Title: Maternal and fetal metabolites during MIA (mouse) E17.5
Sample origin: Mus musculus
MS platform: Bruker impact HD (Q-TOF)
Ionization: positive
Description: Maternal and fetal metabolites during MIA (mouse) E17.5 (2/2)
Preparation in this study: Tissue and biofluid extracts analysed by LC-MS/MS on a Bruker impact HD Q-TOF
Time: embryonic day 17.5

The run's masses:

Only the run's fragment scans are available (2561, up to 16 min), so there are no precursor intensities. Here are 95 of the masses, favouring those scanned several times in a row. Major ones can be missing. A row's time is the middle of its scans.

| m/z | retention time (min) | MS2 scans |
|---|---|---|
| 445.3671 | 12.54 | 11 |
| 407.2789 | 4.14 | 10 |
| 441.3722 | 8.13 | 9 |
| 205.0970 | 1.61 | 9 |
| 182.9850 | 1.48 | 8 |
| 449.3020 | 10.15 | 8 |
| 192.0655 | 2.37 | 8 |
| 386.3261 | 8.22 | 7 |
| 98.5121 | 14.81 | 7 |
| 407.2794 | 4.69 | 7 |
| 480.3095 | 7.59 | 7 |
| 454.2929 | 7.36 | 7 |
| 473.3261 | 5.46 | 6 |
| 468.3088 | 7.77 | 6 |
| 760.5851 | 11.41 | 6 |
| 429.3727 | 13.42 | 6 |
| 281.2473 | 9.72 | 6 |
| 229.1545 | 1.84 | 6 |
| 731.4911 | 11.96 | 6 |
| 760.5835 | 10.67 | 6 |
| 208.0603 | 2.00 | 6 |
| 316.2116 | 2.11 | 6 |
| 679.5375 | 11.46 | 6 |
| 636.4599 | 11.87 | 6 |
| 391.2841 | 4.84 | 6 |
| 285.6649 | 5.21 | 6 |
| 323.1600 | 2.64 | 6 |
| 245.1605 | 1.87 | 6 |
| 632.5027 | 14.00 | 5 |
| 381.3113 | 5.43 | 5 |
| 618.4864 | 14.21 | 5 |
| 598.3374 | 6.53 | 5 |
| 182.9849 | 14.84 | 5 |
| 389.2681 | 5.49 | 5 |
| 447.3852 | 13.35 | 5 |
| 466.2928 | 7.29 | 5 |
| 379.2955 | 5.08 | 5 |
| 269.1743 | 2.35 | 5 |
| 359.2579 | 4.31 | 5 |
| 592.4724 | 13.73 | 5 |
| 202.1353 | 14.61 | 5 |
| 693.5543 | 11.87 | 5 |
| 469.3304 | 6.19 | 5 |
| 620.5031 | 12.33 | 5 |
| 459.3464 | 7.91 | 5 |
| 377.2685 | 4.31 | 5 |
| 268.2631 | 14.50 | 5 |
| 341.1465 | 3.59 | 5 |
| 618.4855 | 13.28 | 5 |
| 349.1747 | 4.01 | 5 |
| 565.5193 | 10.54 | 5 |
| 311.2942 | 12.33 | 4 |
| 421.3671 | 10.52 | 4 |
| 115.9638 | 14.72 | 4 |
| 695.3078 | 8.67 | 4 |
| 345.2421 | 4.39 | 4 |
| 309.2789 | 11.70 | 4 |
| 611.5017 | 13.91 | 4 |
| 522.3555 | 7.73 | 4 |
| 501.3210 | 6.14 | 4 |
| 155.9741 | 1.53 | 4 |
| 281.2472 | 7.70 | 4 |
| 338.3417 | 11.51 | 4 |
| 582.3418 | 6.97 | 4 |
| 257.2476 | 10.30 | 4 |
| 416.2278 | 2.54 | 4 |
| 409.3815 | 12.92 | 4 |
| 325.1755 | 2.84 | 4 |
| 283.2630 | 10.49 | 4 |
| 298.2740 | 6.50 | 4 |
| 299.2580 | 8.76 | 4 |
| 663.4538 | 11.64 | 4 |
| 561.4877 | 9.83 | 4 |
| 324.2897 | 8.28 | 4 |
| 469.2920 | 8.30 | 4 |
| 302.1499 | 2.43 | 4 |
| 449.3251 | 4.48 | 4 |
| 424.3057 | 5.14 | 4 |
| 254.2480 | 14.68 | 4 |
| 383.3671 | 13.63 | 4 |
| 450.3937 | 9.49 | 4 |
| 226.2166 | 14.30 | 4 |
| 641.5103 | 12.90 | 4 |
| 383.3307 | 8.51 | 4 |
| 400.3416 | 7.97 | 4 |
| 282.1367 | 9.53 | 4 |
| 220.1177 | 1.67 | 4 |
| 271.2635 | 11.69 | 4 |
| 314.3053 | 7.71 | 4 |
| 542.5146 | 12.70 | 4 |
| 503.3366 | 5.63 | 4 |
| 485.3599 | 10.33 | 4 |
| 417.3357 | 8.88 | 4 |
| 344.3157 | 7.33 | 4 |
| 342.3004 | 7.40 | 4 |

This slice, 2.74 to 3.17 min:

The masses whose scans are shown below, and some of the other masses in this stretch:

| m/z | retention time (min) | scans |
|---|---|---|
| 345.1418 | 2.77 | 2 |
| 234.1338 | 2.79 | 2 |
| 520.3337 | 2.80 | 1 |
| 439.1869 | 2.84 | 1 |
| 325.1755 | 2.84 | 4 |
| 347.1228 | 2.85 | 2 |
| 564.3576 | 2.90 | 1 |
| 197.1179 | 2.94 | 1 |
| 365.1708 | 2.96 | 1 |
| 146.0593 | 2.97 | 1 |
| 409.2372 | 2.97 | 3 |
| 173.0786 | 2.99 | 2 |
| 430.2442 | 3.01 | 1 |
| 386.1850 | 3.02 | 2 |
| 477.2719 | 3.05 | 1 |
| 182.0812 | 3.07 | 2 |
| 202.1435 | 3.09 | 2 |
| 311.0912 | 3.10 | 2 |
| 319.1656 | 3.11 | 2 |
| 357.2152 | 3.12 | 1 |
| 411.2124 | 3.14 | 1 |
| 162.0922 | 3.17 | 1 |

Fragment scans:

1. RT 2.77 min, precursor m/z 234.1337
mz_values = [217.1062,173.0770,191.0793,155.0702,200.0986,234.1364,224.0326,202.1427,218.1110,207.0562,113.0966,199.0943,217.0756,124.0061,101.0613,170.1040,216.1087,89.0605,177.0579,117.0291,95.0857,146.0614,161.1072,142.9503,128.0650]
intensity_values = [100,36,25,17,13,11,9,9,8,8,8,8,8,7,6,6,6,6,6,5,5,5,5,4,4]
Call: C10H20NO5+; most likely C10H19NO5 as [M+H]+. No structure assigned. Confidence 0.72.
Peak assignments:
89.0605: C4H9O2+
95.0857: C7H11+
113.0966: C7H13O+
155.0702: C8H11O3+
217.1062: C10H17O5+
Possible structures (probability):
Lactone G (AA-DEG), O=C1CCCCC(=O)OCCOCCO1 as [M+NH4]+ 0.14
Hopantenic acid, CC(C)(CO)C(O)C(=O)NCCCC(=O)O as [M+H]+ 0.09
not listed 0.77

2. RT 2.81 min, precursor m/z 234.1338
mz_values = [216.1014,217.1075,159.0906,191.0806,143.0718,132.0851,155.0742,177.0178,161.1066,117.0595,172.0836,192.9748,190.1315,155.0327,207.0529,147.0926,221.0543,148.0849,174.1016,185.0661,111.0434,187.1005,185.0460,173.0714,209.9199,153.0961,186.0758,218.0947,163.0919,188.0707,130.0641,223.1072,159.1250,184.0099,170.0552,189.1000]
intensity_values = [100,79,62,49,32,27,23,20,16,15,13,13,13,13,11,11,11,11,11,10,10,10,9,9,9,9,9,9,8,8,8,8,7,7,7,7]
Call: Composition C10H20NO5+; not identified further. A better scan would help confirm this.

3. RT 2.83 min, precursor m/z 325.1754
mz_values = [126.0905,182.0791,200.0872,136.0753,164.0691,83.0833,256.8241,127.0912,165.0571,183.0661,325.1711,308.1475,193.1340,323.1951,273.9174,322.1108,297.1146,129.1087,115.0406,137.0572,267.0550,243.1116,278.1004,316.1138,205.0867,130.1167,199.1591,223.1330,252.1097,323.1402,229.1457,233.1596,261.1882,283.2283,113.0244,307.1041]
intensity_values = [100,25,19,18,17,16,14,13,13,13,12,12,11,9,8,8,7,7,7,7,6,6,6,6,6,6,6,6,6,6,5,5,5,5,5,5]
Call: Tentative composition C16H25N2O5+. This spectrum alone may not be enough to confirm it. Confidence 0.70.
Peak assignments:
126.0905: C7H12NO+
136.0753: C8H10NO+
165.0571: C12H7N+•
193.1340: C11H17N2O+
223.1330: C13H19O3+
243.1116: C14H15N2O2+

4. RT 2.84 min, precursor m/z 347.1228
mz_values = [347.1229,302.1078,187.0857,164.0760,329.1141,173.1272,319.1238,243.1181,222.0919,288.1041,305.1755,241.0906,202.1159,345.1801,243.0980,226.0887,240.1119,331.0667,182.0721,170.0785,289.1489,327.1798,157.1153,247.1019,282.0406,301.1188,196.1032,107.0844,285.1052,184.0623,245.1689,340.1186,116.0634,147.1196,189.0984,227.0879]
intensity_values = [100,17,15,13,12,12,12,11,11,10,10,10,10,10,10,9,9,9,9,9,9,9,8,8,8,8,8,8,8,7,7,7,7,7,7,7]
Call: Tentative composition C17H19N2O6+. This spectrum alone may not be enough to confirm it.

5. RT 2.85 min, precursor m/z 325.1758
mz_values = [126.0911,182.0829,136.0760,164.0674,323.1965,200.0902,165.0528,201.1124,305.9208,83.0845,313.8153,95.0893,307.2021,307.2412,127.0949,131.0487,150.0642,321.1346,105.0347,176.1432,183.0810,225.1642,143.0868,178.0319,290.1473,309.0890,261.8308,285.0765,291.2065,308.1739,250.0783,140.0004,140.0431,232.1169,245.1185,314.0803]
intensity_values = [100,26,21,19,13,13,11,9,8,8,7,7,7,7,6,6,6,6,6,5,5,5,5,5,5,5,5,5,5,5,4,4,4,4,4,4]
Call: Tentative composition C16H25N2O5+. This spectrum alone may not be enough to confirm it. Confidence 0.71.
Peak assignments:
83.0845: C6H11+
126.0911: C7H12NO+
131.0487: C9H7O+
136.0760: C8H10NO+
176.1432: C12H18N+
183.0810: C13H11O+
201.1124: C10H17O4+
232.1169: C10H18NO5+

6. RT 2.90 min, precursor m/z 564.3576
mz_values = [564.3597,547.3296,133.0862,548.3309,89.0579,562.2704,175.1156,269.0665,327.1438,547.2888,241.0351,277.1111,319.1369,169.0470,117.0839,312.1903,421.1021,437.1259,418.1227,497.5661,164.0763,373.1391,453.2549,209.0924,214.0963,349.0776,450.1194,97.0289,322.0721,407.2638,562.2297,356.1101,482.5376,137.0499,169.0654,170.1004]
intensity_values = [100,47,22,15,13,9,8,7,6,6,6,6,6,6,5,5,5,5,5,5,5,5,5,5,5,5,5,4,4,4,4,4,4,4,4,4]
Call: Composition C24H54NO13+; not identified further. A better scan would help confirm this.

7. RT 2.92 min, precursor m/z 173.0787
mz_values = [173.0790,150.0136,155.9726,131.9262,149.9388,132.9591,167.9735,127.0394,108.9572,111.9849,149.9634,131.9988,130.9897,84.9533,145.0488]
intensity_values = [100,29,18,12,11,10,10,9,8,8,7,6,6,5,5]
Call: Tentative composition C6H14NaO4+. This ion alone may not settle the call.

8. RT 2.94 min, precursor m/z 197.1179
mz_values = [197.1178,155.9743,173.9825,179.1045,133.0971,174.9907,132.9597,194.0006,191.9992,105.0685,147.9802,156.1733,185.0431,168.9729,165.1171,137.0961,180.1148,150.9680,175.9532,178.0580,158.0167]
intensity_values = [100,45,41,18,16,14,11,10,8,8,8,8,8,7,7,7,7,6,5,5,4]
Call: Tentative composition C11H17O3+. This spectrum alone may not be enough to confirm it. Some main peaks are unassigned, so the spectrum may be mixed.

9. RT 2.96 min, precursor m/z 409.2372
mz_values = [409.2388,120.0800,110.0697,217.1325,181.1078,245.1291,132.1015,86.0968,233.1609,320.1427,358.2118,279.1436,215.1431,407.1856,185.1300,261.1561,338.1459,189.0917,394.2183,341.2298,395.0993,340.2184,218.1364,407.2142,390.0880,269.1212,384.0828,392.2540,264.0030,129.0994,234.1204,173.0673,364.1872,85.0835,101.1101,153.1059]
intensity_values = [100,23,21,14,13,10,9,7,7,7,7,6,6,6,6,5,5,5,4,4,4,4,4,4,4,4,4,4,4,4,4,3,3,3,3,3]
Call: Small ions: 132.1015 C6H14NO2+, 86.0968 C5H12N+. Often a marker: 86.0968 (leucine or isoleucine immonium); isomers are possible.

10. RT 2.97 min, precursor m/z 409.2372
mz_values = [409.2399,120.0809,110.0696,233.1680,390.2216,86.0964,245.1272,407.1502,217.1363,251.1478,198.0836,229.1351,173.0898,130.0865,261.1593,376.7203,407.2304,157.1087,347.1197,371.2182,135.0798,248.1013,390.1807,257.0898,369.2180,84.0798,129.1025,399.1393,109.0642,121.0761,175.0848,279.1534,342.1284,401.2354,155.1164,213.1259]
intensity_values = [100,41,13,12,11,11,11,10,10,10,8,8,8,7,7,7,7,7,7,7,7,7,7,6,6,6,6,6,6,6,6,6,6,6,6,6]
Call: Small ions: 130.0865 C6H12NO2+, 129.1025 C6H13N2O+, 121.0761 C7H9N2+, 120.0809 C8H10N+, 86.0964 C5H12N+. Often a marker: 120.0809 (phenylalanine immonium), 86.0964 (leucine or isoleucine immonium); isomers are possible.

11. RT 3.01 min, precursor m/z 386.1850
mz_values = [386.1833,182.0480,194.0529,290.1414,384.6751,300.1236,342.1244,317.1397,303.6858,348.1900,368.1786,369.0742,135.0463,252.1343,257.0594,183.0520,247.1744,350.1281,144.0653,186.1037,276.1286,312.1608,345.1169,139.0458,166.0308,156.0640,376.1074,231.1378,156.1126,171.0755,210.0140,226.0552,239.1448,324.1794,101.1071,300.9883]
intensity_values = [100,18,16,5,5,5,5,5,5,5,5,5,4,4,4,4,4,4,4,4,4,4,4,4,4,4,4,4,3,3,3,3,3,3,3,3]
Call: Small ions: 156.1126 C7H14N3O+, 144.0653 C6H10NO3+, 101.1071 C5H13N2+.

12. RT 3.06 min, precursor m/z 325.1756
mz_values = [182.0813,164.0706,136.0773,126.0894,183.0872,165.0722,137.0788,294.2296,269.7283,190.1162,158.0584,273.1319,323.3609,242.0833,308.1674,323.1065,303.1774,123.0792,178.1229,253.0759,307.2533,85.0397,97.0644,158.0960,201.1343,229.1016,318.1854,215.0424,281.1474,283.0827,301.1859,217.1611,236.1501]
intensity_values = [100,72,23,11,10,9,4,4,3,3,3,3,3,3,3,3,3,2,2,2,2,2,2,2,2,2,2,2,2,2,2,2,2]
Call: Tentative composition C16H25N2O5+. This spectrum alone may not be enough to confirm it. Confidence 0.72.
Peak assignments:
164.0706: C9H10NO2+
182.0813: C9H12NO3+

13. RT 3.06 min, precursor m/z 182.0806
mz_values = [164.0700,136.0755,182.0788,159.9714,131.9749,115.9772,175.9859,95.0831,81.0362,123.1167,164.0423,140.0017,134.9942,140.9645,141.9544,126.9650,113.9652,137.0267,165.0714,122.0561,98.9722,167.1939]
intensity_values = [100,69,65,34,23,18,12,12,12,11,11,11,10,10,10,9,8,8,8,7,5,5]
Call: Precursor loses H2O to 164.0700, CH2O2 to 136.0755. Small ions: 136.0755 C8H10NO+. Often a marker: 136.0755 (tyrosine immonium); isomers are possible.

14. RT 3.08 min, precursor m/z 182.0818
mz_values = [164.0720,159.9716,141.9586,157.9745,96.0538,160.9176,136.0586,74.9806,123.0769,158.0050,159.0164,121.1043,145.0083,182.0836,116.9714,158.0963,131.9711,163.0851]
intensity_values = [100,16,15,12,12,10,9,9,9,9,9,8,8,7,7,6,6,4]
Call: Tentative composition C9H12NO3+. A better scan would help confirm this.

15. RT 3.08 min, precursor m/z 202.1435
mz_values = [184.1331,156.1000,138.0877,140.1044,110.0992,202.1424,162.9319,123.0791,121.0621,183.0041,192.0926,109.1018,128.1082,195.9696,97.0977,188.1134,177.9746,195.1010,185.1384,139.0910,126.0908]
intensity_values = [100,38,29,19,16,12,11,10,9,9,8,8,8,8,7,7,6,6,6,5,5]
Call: Tentative composition C10H20NO3+. This spectrum alone may not be enough to confirm it. Some main peaks are unassigned, so the spectrum may be mixed.

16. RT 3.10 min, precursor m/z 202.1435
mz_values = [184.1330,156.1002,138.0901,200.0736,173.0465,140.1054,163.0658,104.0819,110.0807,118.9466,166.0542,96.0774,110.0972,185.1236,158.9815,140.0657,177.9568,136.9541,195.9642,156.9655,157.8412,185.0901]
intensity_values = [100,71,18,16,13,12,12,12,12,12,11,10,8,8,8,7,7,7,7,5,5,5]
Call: Tentative composition C10H20NO3+. This spectrum alone may not be enough to confirm it.

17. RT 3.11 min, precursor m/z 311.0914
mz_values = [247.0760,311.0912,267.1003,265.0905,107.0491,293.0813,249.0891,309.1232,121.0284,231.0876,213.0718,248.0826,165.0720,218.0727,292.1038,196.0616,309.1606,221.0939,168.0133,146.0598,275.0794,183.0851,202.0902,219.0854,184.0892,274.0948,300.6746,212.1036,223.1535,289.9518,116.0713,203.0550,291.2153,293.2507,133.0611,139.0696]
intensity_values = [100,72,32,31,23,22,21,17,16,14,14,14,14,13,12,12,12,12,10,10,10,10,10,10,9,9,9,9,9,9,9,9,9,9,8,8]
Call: Composition C18H15O5+; not identified further.

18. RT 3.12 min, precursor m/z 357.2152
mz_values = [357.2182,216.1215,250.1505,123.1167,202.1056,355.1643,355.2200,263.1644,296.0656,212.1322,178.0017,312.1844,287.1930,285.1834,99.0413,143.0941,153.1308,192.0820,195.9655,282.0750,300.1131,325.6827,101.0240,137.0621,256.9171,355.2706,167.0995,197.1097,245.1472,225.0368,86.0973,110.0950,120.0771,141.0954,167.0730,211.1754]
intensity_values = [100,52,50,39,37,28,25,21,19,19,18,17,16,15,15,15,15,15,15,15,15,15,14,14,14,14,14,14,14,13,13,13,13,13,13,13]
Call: Small ions: 123.1167 C9H15+.

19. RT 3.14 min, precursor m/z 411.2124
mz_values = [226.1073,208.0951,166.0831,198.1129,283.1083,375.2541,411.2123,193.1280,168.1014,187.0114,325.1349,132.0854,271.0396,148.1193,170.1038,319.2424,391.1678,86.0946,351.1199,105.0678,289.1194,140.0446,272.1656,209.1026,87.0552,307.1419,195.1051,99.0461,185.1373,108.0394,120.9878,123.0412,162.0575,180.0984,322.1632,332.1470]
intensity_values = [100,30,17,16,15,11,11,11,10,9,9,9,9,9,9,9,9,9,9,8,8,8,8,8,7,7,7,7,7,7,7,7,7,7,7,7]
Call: Small ions: 170.1038 C6H12N5O+, 87.0552 C3H7N2O+.

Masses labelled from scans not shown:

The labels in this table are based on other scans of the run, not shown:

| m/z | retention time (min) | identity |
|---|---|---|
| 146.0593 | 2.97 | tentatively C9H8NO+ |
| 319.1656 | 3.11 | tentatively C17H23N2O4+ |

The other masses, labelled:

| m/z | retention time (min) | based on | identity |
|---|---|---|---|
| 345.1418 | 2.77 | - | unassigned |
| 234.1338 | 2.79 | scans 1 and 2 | probably C10H19NO5 [M+H]+ |
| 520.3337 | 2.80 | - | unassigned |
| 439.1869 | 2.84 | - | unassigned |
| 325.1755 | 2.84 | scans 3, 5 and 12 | tentatively C16H25N2O5+ |
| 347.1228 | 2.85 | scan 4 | tentatively C17H19N2O6+ |
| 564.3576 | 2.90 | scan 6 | probably C24H54NO13+ |
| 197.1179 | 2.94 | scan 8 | tentatively C11H17O3+ (the spectrum may be mixed) |
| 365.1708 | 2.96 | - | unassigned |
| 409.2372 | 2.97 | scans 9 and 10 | unassigned |
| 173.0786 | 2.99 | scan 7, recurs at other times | tentatively C6H14NaO4+ (perhaps background, or a peak's tail) |
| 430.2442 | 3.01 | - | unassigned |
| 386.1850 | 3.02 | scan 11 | unassigned |
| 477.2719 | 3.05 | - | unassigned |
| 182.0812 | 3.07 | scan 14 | tentatively C9H12NO3+ |
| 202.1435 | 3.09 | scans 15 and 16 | tentatively C10H20NO3+ (the spectrum may be mixed) |
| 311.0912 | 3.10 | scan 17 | probably C18H15O5+ |
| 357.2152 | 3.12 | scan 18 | unassigned |
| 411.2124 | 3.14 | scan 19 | unassigned |
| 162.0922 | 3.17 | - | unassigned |